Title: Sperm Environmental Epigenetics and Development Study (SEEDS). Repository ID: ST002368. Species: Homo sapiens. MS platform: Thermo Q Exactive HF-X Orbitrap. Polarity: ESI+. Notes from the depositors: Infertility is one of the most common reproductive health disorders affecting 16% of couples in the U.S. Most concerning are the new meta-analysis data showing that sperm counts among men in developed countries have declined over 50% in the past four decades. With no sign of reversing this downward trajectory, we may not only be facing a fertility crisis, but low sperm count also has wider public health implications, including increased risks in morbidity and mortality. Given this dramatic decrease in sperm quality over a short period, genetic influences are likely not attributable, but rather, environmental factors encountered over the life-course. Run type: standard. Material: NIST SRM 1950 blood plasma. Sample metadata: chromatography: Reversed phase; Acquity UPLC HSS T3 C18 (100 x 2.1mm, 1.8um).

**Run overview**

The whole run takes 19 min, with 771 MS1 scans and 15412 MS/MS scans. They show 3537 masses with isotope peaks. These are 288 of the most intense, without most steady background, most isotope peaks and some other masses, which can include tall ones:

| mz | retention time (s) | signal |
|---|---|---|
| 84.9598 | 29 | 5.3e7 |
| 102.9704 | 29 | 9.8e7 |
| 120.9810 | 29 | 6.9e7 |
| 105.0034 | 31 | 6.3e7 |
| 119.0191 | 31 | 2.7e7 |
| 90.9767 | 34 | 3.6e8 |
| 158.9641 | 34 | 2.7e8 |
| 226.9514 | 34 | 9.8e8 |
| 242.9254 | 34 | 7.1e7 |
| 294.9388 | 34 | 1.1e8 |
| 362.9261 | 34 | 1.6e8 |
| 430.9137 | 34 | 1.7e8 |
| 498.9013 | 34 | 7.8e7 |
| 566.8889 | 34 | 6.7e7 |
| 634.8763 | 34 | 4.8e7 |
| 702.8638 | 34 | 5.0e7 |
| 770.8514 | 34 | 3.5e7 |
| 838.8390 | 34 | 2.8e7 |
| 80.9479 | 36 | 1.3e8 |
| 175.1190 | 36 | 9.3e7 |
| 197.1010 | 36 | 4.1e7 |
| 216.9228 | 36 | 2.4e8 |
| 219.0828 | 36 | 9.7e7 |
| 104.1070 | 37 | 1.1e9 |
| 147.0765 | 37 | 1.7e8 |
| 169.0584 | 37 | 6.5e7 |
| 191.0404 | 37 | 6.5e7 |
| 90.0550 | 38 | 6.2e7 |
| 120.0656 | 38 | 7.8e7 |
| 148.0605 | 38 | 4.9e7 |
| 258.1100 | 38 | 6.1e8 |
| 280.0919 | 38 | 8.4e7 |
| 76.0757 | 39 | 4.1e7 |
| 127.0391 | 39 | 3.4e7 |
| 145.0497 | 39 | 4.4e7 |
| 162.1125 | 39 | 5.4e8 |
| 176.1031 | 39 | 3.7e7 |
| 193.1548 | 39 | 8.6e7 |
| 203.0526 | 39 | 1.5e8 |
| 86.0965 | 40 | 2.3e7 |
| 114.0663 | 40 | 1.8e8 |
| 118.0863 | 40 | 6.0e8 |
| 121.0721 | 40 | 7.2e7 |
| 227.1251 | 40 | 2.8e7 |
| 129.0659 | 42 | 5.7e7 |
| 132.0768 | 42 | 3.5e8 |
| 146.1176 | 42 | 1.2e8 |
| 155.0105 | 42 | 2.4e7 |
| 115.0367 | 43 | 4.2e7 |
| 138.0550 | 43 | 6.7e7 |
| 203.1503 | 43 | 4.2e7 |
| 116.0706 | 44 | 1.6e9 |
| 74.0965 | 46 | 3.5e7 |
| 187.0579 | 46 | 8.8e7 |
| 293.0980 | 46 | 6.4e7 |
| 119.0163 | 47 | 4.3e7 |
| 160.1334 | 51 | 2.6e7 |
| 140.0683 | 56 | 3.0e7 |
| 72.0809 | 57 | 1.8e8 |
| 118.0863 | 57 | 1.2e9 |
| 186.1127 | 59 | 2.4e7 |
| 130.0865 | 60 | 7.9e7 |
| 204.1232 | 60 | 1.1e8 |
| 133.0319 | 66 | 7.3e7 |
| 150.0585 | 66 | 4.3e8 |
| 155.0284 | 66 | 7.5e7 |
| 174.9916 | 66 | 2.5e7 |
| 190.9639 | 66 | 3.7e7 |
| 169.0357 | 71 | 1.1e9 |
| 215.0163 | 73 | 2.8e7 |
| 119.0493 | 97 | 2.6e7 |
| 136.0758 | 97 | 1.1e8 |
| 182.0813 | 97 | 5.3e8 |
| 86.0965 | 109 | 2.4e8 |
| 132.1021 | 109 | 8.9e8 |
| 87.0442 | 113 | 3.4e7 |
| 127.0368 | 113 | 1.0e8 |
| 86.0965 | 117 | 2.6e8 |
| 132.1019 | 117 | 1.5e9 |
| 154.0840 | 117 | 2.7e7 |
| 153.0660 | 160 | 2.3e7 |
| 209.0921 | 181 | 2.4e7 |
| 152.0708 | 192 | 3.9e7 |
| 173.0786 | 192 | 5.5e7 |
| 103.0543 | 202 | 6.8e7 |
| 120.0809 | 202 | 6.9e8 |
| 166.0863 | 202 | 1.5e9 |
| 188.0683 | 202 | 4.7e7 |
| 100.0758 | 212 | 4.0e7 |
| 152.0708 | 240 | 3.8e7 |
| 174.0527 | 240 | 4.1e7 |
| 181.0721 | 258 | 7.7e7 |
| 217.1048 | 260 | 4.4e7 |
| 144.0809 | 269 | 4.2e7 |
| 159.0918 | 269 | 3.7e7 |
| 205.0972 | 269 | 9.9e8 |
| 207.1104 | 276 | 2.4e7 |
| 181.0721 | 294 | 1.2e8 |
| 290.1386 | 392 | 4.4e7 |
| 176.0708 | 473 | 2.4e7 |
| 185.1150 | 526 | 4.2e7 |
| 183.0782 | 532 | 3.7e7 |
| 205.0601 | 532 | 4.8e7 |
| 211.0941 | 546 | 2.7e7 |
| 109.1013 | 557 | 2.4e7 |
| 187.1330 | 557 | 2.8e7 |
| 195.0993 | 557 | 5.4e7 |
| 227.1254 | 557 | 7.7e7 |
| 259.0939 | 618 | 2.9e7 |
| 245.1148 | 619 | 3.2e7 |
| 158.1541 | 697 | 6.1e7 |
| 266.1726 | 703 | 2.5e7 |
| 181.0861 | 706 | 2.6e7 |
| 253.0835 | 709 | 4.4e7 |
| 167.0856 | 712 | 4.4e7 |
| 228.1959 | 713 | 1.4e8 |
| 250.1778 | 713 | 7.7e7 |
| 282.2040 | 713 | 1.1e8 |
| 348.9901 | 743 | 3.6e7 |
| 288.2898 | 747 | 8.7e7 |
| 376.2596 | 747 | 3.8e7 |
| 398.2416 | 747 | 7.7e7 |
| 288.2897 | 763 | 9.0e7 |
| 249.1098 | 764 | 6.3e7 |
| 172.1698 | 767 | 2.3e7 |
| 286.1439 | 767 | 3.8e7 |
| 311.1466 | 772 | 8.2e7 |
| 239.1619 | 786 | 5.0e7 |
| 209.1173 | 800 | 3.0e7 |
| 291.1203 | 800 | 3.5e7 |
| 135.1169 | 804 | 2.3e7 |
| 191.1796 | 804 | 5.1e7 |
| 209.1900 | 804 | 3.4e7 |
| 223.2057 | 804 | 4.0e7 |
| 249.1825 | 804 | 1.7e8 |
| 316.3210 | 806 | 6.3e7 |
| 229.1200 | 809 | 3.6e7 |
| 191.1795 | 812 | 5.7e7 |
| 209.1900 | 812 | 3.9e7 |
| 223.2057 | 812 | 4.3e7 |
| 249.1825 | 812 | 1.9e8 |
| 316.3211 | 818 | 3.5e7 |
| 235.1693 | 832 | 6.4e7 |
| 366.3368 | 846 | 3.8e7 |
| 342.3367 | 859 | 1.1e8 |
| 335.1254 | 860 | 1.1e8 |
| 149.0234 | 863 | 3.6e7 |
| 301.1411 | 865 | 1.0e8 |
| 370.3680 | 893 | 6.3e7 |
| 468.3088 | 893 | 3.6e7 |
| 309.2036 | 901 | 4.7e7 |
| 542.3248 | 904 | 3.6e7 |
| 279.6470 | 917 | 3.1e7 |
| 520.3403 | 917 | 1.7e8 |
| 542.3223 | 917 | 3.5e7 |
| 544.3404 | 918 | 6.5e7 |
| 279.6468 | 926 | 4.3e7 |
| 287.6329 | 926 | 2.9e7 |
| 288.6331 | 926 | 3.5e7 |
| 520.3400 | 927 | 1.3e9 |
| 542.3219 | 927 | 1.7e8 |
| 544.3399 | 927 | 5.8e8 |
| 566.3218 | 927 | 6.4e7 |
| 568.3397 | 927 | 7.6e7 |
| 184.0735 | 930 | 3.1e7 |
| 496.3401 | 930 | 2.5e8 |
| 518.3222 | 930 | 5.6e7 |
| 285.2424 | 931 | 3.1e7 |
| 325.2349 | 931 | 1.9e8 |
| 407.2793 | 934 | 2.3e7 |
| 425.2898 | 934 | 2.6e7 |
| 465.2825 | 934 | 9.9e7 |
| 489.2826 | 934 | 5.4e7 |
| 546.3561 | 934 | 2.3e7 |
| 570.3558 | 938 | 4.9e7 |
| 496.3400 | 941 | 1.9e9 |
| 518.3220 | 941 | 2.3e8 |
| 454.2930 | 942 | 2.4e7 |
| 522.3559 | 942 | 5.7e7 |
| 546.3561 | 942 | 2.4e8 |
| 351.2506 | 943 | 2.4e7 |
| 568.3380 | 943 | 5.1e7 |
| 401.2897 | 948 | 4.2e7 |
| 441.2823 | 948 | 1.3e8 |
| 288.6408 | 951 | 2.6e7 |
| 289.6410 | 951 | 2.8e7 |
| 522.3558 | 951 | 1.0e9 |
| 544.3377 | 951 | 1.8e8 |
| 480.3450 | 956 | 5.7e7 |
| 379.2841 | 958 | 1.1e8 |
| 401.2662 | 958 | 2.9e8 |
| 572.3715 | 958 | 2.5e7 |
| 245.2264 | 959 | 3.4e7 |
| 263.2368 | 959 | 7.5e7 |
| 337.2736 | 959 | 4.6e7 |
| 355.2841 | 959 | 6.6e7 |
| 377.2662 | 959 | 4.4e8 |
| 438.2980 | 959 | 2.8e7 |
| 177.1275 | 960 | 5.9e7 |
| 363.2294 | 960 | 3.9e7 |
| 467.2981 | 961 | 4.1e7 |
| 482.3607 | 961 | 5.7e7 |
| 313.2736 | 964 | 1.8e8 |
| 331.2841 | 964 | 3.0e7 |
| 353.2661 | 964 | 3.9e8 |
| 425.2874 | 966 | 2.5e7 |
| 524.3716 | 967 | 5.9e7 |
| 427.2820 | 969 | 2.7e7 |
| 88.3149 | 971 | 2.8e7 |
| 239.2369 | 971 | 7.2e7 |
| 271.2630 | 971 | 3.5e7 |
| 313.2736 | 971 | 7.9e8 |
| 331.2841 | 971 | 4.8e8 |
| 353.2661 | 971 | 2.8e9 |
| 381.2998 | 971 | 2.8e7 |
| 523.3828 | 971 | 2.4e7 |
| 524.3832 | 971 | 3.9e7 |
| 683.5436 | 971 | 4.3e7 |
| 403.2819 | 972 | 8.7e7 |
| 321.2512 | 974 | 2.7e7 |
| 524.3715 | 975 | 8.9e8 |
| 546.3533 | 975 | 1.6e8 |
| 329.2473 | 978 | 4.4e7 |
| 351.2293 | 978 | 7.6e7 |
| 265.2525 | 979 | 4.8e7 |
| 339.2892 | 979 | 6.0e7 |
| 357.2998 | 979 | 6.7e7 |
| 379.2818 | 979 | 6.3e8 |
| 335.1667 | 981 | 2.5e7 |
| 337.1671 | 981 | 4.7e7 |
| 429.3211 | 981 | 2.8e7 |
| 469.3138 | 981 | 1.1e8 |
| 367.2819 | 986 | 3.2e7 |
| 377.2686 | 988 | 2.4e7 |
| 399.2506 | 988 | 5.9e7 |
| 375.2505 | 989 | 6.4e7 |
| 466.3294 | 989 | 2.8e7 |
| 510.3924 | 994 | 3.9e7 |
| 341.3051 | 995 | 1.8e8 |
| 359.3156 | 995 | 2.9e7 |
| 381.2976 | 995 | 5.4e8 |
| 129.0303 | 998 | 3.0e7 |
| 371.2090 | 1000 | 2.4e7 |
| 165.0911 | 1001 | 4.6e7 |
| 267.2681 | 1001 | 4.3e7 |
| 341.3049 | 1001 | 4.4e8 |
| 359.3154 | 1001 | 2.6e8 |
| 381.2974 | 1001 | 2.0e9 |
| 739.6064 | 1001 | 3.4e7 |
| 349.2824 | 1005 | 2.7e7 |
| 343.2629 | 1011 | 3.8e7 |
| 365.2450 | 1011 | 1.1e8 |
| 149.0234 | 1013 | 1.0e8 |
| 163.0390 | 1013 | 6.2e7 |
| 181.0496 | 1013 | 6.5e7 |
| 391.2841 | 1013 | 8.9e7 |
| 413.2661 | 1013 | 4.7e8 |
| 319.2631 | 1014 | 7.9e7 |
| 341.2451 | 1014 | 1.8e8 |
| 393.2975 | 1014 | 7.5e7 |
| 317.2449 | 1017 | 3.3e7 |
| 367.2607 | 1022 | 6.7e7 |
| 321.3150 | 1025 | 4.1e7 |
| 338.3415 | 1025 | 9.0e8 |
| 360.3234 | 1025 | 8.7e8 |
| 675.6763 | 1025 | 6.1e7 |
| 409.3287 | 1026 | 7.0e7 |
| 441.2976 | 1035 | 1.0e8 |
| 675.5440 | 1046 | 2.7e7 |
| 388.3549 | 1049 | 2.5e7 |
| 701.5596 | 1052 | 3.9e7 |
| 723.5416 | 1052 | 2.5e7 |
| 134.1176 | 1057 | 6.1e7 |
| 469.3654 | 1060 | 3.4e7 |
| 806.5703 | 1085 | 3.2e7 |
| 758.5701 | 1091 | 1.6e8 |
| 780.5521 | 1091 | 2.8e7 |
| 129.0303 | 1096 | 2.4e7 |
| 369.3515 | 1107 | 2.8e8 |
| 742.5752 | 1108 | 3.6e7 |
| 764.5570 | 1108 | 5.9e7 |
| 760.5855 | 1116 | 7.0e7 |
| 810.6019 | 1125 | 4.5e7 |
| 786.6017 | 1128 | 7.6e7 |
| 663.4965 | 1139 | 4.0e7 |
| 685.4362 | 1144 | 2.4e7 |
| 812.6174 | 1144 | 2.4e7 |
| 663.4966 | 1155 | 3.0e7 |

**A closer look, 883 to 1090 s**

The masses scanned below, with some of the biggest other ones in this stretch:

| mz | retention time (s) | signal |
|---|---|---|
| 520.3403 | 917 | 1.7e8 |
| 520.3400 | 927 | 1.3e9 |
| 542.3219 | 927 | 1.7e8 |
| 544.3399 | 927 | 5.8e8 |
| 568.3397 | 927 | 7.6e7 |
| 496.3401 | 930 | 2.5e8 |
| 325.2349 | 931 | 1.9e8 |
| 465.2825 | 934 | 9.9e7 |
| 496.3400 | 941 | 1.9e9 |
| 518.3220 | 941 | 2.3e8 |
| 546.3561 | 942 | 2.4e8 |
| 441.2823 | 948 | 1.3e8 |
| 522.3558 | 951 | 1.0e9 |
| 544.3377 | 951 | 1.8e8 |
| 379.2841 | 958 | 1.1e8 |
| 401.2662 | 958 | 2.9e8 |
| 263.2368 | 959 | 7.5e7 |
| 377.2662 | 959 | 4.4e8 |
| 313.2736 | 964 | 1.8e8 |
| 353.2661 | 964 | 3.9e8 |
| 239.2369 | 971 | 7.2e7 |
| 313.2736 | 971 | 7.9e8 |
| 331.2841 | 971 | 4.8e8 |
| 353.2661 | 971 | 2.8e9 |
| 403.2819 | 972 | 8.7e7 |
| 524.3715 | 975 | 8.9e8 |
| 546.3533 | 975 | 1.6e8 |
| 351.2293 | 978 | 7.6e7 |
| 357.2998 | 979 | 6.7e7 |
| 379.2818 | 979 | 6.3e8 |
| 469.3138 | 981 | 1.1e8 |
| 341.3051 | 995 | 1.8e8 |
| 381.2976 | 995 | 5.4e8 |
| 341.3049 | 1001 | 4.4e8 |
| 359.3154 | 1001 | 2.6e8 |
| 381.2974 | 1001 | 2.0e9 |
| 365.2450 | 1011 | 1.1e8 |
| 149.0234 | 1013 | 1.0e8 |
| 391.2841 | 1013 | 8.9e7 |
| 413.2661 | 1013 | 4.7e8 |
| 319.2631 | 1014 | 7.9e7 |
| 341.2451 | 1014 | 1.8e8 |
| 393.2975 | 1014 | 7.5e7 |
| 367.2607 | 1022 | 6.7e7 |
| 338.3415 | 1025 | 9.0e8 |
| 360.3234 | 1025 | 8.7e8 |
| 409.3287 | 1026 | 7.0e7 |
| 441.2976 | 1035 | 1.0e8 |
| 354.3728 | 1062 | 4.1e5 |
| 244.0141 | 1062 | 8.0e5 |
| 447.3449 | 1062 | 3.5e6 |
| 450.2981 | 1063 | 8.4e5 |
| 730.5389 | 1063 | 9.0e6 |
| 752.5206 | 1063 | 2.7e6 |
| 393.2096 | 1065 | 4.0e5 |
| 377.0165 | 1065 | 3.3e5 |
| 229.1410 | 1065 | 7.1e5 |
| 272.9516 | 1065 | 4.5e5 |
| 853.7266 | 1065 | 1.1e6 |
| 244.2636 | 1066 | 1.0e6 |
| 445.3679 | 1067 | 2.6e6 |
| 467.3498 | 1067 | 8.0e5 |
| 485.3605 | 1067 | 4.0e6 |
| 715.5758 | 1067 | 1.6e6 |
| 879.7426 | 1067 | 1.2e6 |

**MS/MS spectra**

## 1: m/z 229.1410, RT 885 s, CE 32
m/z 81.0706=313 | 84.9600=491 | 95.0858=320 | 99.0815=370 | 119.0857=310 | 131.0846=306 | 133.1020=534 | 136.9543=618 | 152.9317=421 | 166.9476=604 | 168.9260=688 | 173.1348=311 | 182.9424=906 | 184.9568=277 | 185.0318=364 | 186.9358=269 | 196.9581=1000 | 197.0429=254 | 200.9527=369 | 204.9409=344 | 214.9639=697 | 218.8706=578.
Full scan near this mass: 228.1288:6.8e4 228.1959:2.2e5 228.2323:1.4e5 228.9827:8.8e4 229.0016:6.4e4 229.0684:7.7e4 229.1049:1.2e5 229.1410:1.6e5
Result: No formula scored well. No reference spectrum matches. The spectrum may be mixed.

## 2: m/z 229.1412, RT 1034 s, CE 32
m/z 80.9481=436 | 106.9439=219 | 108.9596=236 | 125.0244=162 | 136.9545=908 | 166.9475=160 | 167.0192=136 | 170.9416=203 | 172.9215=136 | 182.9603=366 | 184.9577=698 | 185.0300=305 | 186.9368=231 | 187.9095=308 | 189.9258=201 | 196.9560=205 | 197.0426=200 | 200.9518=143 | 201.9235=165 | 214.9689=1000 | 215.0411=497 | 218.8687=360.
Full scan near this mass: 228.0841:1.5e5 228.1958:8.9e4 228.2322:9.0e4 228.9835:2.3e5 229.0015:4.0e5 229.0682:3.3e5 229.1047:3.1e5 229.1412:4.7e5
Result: Likely inorganic or metal-containing ion. Confidence 0.80. The spectrum may be mixed.

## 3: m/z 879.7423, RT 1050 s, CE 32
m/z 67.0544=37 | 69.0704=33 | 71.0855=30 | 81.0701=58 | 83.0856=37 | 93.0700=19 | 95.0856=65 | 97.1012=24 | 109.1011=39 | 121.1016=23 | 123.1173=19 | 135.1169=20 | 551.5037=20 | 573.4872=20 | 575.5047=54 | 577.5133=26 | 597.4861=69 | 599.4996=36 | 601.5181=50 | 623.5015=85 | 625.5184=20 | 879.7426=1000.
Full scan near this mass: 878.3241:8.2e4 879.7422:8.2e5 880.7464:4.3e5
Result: Ion C55H100NaO6+, likely [M+Na]+ of C55H100O6; structure open. Confidence 0.89.
Annotated peaks: 879.7426 C55H100NaO6+ (precursor); 623.5015 C39H68NaO4+; 599.4996 C37H68NaO4+; 575.5047 C37H67O4+; 551.5037 C35H67O4+; 135.1169 C10H15+; 123.1173 C9H15+; 121.1016 C9H13+; 109.1011 C8H13+; 97.1012 C7H13+; 95.0856 C7H11+; 93.0700 C7H9+; 83.0856 C6H11+; 81.0701 C6H9+; 71.0855 C5H11+; 69.0704 C5H9+; 67.0544 C5H7+

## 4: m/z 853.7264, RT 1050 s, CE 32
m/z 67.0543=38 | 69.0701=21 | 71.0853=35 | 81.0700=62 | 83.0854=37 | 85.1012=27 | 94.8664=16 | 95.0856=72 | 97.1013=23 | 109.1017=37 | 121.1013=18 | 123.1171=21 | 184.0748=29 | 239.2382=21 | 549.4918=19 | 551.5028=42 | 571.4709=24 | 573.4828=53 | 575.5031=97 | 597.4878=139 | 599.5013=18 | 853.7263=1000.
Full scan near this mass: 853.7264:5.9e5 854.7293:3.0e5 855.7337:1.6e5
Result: Best ion formula, uncertain: C53H98NaO6+.
Annotated peaks: 853.7263 C53H98NaO6+ (precursor); 599.5013 C37H68NaO4+; 597.4878 C37H66NaO4+; 123.1171 C9H15+; 121.1013 C9H13+; 109.1017 C8H13+; 97.1013 C7H13+; 95.0856 C7H11+; 85.1012 C6H13+; 83.0854 C6H11+; 81.0700 C6H9+; 71.0853 C5H11+; 69.0701 C5H9+; 67.0543 C5H7+

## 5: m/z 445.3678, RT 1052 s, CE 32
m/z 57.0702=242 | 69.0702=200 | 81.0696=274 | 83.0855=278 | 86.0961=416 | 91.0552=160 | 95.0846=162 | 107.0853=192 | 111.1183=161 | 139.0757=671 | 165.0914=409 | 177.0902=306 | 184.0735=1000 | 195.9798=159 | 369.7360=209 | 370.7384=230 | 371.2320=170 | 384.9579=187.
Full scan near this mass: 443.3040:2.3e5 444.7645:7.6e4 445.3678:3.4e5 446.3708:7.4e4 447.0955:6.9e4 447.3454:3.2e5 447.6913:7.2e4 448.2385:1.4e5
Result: By mass alone: 165.0914 C10H13O2+, 139.0757 C8H11O2+, 107.0853 C8H11+, 86.0961 C5H12N+, 83.0855 C6H11+, 81.0696 C6H9+, 69.0702 C5H9+, 57.0702 C4H9+. No formula scored well. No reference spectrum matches.

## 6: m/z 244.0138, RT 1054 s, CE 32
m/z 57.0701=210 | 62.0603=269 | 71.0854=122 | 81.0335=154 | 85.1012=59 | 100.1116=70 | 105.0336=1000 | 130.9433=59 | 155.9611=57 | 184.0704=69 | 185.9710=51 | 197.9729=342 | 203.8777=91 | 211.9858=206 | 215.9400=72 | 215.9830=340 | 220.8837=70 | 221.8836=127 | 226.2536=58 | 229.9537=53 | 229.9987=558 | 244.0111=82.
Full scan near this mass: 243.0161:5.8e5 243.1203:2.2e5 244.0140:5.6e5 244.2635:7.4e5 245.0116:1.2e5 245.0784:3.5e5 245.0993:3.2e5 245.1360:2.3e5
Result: Losses from the precursor: C2H4 to 215.9830, C2H6O to 197.9729. By mass alone: 81.0335 C5H5O+, 62.0603 C2H8NO+. No formula scored well. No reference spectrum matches. The spectrum may be mixed.

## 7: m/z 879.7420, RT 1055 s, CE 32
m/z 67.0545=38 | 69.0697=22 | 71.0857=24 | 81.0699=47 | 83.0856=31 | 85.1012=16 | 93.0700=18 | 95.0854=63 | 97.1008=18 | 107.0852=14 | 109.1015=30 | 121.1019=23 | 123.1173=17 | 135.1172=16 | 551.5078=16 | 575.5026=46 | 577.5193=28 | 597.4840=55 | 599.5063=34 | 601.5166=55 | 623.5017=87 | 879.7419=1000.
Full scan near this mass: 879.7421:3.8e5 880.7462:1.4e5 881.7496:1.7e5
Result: By mass alone: 135.1172 C10H15+, 123.1173 C9H15+, 121.1019 C9H13+, 109.1015 C8H13+, 107.0852 C8H11+, 97.1008 C7H13+, 95.0854 C7H11+, 93.0700 C7H9+, 85.1012 C6H13+, 83.0856 C6H11+, 81.0699 C6H9+, 71.0857 C5H11+, 69.0697 C5H9+, 67.0545 C5H7+. No formula scored well. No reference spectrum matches.

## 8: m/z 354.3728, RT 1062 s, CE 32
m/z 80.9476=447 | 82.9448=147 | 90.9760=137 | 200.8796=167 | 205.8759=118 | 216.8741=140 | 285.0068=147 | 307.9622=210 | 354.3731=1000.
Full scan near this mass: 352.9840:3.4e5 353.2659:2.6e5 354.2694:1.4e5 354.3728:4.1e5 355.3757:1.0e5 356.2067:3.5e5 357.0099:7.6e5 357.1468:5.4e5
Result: The ion is C23H48NO+. A better scan would help confirm this.

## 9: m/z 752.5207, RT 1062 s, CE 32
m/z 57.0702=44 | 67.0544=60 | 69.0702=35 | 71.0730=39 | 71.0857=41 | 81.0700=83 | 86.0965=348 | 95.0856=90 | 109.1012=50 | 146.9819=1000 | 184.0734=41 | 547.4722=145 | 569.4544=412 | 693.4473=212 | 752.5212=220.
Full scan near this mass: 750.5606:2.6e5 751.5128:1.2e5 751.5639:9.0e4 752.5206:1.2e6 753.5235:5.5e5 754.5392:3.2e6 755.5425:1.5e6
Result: Ion C40H76NNaO8P+, likely [M+Na]+ of C40H76NO8P; structure open. Confidence 0.87.
Annotated peaks: 752.5212 C40H76NNaO8P+ (precursor); 693.4473 C37H67NaO8P+ (loss of C3H9N); 146.9819 C2H5NaO4P+; 109.1012 C8H13+; 95.0856 C7H11+; 86.0965 C5H12N+; 81.0700 C6H9+; 71.0857 C5H11+; 67.0544 C5H7+; 57.0702 C4H9+

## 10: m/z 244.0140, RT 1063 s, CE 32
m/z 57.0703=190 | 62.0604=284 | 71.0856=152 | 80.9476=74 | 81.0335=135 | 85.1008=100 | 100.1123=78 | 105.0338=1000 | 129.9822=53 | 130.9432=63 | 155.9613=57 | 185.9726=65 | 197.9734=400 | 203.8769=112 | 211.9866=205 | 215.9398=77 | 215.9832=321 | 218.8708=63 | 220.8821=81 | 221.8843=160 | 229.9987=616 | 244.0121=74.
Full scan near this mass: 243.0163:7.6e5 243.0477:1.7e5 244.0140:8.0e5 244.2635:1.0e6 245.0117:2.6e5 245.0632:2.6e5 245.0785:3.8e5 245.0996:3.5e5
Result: Losses from the precursor: C2H4 to 215.9832, C2H6O to 197.9734. By mass alone: 62.0604 C2H8NO+. No formula scored well. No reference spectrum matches. The spectrum may be mixed.

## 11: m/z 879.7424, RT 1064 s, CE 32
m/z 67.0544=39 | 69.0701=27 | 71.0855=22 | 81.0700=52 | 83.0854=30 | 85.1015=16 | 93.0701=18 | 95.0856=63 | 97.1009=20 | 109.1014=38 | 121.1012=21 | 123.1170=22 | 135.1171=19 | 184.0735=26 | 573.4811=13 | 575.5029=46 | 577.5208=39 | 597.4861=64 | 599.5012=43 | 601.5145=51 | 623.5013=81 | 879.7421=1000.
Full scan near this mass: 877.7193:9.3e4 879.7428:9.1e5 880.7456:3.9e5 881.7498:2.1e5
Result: By mass alone: 135.1171 C10H15+, 123.1170 C9H15+, 121.1012 C9H13+, 109.1014 C8H13+, 97.1009 C7H13+, 95.0856 C7H11+, 93.0701 C7H9+, 85.1015 C6H13+, 83.0854 C6H11+, 81.0700 C6H9+, 71.0855 C5H11+, 69.0701 C5H9+, 67.0544 C5H7+. No formula scored well. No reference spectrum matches.

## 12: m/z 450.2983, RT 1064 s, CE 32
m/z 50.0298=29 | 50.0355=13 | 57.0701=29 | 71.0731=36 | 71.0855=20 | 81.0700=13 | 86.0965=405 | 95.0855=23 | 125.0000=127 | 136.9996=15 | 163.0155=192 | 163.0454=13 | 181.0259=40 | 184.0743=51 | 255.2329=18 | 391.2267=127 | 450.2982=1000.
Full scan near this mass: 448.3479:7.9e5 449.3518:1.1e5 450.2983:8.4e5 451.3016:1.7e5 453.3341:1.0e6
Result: The ion is C22H45NO6P+. Confidence 0.98.
Annotated peaks: 450.2982 C22H45NO6P+ (precursor); 255.2329 C16H31O2+; 184.0743 C5H15NO4P+; 181.0259 C5H10O5P+; 163.0155 C5H8O4P+; 125.0000 C2H6O4P+; 95.0855 C7H11+; 86.0965 C5H12N+; 71.0855 C5H11+; 57.0701 C4H9+

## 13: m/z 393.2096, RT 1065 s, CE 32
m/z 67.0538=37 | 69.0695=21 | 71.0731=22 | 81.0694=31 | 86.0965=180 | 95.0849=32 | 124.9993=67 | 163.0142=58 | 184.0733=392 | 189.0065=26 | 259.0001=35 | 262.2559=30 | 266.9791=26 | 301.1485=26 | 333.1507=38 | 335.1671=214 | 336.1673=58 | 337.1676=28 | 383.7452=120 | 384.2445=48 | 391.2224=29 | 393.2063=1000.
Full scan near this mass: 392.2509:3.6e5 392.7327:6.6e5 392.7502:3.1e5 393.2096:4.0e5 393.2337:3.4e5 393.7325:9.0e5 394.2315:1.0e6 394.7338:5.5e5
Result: By mass alone: 86.0965 C5H12N+, 81.0694 C6H9+, 69.0695 C5H9+, 67.0538 C5H7+. No formula scored well. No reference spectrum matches. The spectrum may be mixed.

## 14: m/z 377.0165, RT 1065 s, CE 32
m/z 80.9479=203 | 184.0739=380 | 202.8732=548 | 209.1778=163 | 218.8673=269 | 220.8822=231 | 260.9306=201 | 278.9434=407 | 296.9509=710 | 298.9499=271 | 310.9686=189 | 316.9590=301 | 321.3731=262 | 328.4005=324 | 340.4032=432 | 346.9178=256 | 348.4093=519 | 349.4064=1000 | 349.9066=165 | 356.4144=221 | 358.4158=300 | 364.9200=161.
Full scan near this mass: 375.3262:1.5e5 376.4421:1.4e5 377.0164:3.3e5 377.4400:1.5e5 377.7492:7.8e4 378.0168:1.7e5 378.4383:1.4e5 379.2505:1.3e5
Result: Likely inorganic or metal-containing ion. A better scan would help confirm this. Confidence 0.78. The spectrum may be mixed.

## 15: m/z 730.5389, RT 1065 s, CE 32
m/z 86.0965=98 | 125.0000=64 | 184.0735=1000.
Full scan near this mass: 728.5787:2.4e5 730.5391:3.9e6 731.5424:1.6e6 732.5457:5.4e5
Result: Comes out with scan 9, and the two masses fit one molecule, C40H76NO8P, as [M+Na]+ there and [M+H]+ here. The ion is then C40H77NO8P+.
Annotated peaks: 184.0735 C5H15NO4P+; 125.0000 C2H6O4P+; 86.0965 C5H12N+

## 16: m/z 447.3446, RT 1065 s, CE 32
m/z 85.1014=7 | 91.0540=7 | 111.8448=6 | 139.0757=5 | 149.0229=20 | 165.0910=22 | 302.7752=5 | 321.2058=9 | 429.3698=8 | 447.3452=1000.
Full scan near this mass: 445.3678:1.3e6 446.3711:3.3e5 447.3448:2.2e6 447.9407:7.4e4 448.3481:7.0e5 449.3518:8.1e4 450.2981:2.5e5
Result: The ion is C26H48NaO4+. A better scan would help confirm this.

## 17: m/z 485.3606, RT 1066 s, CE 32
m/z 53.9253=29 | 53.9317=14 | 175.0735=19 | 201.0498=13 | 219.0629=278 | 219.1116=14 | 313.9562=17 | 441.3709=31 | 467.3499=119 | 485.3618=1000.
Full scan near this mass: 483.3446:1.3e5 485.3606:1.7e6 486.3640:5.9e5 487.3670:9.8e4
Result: Best ion formula, uncertain: C29H50NaO4+. Confidence 0.65.
Structure candidates for C29H50O4 [M+Na]+, most likely first: Alpha-Tocospiro A, CC(=O)C1(O)C(C)=C(C)C(=O)C12CCC(C)(CCCC(C)CCCC(C)CCCC(C)C)O2 0.35; CC1=C2CCC(C)(CCCC(C)CCCC(C)CCCC(C)C)OC23OC3(C)C(C)(O)C1=O 0.13; CC1=C(C)C2(OO)OC(C)(CCCC(C)CCCC(C)CCCC(C)C)CCC2=C(C)C1=O 0.04; CC(=O)C12OC(C)(CCCC(C)CCCC(C)CCCC(C)C)CCC1(O)C(=O)C(C)=C2C 0.03; none of these 0.45
Annotated peaks: 485.3618 C29H50NaO4+ (precursor); 467.3499 C29H48NaO3+ (loss of H2O); 441.3709 C28H50NaO2+ (loss of CO2); 219.0629 C10H12NaO4+; 175.0735 C9H12NaO2+

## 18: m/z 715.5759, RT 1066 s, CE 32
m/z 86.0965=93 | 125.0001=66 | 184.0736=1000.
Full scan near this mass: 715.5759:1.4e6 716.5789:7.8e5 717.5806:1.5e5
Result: Lipid: SM 35:2;O2 (C40H79N2O6P, [M+H]+).
Annotated peaks: 184.0736 C5H15NO4P+; 125.0001 C2H6O4P+; 86.0965 C5H12N+

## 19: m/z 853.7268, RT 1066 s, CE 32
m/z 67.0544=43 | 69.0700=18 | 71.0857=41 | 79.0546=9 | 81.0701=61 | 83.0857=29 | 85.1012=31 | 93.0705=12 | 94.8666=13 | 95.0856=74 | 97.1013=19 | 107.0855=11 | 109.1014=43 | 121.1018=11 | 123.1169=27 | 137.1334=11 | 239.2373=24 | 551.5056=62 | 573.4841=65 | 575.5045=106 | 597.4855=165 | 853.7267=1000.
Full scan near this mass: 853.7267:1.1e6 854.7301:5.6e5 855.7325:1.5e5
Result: Best ion formula, uncertain: C53H98NaO6+.
Annotated peaks: 853.7267 C53H98NaO6+ (precursor); 597.4855 C37H66NaO4+; 575.5045 C37H67O4+; 573.4841 C35H66NaO4+; 551.5056 C35H67O4+; 239.2373 C16H31O+; 137.1334 C10H17+; 123.1169 C9H15+; 121.1018 C9H13+; 109.1014 C8H13+; 107.0855 C8H11+; 97.1013 C7H13+; 95.0856 C7H11+; 93.0705 C7H9+; 85.1012 C6H13+; 83.0857 C6H11+; 81.0701 C6H9+; 79.0546 C6H7+; 71.0857 C5H11+; 69.0700 C5H9+; 67.0544 C5H7+

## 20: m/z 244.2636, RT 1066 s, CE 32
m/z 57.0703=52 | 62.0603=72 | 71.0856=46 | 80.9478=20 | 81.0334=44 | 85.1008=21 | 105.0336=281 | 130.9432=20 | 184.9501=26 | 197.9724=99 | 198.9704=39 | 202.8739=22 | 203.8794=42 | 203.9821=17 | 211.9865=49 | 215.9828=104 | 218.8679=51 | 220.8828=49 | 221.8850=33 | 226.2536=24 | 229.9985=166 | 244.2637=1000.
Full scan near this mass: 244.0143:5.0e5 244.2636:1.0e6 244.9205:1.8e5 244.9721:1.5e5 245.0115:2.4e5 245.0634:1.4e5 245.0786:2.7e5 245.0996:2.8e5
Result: Ion C15H34NO+, likely [M+H]+ of C15H33NO; structure open. The spectrum may be mixed.

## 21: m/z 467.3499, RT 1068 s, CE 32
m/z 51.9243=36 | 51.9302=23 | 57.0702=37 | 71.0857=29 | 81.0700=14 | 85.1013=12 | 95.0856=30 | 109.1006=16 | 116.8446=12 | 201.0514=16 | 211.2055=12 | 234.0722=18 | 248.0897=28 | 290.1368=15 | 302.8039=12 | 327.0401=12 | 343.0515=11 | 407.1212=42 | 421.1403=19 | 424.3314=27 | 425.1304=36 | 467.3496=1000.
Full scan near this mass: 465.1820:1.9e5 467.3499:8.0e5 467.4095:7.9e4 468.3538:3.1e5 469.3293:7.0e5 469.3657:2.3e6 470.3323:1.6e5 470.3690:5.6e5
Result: Elutes with scan 17, whose fragments include this mass, so it may be a piece broken off in the ion source. From this scan alone: The ion is C29H48NaO3+. This ion alone may not settle the call.

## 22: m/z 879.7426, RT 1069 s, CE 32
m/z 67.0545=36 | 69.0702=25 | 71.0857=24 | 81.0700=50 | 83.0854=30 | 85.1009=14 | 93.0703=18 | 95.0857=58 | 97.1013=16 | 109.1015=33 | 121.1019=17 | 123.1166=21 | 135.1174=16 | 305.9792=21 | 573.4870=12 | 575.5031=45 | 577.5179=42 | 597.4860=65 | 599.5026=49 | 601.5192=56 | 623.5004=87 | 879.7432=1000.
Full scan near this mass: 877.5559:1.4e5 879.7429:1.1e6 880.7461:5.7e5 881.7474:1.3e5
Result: By mass alone: 135.1174 C10H15+, 123.1166 C9H15+, 109.1015 C8H13+, 97.1013 C7H13+, 95.0857 C7H11+, 93.0703 C7H9+, 85.1009 C6H13+, 83.0854 C6H11+, 81.0700 C6H9+, 71.0857 C5H11+, 69.0702 C5H9+, 67.0545 C5H7+. No formula scored well. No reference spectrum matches.

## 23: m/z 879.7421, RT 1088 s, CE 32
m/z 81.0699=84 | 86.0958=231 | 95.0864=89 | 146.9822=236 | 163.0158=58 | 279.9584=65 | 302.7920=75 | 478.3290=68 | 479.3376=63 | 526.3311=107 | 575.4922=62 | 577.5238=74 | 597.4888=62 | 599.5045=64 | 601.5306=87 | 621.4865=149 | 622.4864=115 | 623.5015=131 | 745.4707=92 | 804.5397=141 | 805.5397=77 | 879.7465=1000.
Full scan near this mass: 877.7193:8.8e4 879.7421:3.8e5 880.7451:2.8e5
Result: By mass alone: 81.0699 C6H9+. No formula scored well. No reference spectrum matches.

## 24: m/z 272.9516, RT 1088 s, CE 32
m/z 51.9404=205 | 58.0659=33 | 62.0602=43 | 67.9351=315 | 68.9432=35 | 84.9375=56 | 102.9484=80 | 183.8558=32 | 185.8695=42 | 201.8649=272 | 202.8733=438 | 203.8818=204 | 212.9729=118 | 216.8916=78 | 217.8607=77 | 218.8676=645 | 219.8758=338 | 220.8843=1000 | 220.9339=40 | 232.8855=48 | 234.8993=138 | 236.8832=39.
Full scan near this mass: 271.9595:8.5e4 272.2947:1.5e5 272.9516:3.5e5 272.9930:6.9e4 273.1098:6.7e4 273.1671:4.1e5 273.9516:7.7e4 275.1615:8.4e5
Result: Likely inorganic or metal-containing ion. Confidence 0.80. The spectrum may be mixed.

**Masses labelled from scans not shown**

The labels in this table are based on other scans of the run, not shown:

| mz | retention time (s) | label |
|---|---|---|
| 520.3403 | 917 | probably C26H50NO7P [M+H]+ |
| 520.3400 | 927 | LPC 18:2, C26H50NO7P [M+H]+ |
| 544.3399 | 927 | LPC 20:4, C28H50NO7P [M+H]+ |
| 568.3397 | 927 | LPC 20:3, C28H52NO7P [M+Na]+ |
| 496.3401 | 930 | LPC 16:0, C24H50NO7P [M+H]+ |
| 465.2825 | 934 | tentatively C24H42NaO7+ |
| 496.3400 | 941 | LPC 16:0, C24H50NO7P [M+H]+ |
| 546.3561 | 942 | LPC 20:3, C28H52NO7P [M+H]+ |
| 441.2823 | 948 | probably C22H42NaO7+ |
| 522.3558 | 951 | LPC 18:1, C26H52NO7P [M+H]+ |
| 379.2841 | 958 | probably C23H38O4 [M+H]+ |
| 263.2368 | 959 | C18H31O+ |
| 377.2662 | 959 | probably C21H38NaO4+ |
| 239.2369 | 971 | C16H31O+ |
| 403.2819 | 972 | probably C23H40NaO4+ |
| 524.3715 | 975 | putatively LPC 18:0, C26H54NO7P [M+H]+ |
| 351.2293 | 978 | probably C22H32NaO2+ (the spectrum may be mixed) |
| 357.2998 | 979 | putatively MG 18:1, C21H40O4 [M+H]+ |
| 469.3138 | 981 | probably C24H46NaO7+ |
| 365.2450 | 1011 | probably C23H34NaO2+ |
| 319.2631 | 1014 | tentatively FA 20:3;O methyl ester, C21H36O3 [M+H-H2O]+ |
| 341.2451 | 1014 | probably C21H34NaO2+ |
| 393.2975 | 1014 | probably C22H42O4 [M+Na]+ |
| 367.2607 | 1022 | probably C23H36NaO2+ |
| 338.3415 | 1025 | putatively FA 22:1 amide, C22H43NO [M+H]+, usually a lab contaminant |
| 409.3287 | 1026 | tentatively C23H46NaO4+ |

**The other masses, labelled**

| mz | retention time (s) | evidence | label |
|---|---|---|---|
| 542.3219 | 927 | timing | probably [M+Na]+ of the molecule that gives 520.3400 (LPC 18:2) |
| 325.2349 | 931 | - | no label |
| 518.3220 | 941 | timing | probably [M+Na]+ of the molecule that gives 496.3400 (LPC 16:0) |
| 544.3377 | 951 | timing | probably [M+Na]+ of the molecule that gives 522.3558 (LPC 18:1) |
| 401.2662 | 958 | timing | probably [M+Na]+ of the molecule that gives 379.2841 (C23H38O4) |
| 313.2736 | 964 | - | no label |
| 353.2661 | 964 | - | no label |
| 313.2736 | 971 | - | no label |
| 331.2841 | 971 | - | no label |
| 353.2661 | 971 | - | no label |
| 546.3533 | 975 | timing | probably [M+Na]+ of the molecule that gives 524.3715 (putatively LPC 18:0) |
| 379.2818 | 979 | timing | probably [M+Na]+ of the molecule that gives 357.2998 (putatively MG 18:1) |
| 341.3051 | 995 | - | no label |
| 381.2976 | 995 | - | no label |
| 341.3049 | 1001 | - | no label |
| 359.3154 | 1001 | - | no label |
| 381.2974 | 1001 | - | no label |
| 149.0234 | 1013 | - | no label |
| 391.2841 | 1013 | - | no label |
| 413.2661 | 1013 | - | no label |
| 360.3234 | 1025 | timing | probably [M+Na]+ of the molecule that gives 338.3415 (putatively FA 22:1 amide), usually a lab contaminant |
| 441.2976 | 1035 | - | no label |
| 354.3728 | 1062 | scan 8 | probably C23H48NO+ |
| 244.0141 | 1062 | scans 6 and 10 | no label |
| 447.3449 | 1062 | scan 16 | probably C26H48NaO4+ |
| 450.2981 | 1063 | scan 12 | C22H45NO6P+ |
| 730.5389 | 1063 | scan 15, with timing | probably [M+H]+ of the molecule that gives 752.5206 (C40H76NO8P) |
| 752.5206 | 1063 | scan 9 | probably C40H76NO8P [M+Na]+ |
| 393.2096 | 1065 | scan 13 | no label |
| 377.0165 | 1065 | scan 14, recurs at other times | probably an inorganic or metal-containing ion (perhaps background, or a peak's tail) |
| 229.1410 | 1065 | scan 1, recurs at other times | no label (perhaps background, or a peak's tail) |
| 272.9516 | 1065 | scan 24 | probably an inorganic or metal-containing ion |
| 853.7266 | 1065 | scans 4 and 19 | tentatively C53H98NaO6+ |
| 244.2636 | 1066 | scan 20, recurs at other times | probably C15H33NO [M+H]+ (the spectrum may be mixed) (perhaps background, or a peak's tail) |
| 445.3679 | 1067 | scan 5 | no label |
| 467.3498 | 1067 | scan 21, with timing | C29H48NaO3+, probably an in-source fragment of the molecule that gives 485.3605 (tentatively C29H50NaO4+) |
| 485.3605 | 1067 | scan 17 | tentatively C29H50NaO4+ |
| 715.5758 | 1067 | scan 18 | SM 35:2;O2, C40H79N2O6P [M+H]+ |
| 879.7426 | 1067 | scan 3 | probably C55H100O6 [M+Na]+ |

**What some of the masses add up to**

- At 927 s, 2 masses probably come from one molecule, LPC 18:2 (C26H50NO7P): 520.3400 [M+H]+ and 542.3219 [M+Na]+.
- At 941 s, 2 masses probably come from one molecule, LPC 16:0 (C24H50NO7P): 496.3400 [M+H]+ and 518.3220 [M+Na]+.
- At 951 s, 2 masses probably come from one molecule, LPC 18:1 (C26H52NO7P): 522.3558 [M+H]+ and 544.3377 [M+Na]+.
- At 958 s, 2 masses probably come from one molecule, C23H38O4: 379.2841 [M+H]+ and 401.2662 [M+Na]+.
- At 975 s, 2 masses probably come from one molecule, putatively LPC 18:0 (C26H54NO7P): 524.3715 [M+H]+ and 546.3533 [M+Na]+.
- At 979 s, 2 masses probably come from one molecule, putatively MG 18:1 (C21H40O4): 357.2998 [M+H]+ and 379.2818 [M+Na]+.
- At 1025 s, 2 masses probably come from one molecule, putatively FA 22:1 amide (C22H43NO), usually a lab contaminant: 338.3415 [M+H]+ and 360.3234 [M+Na]+.
- At 1063 s, 2 masses probably come from one molecule, C40H76NO8P: 752.5206 [M+Na]+ and 730.5389 [M+H]+.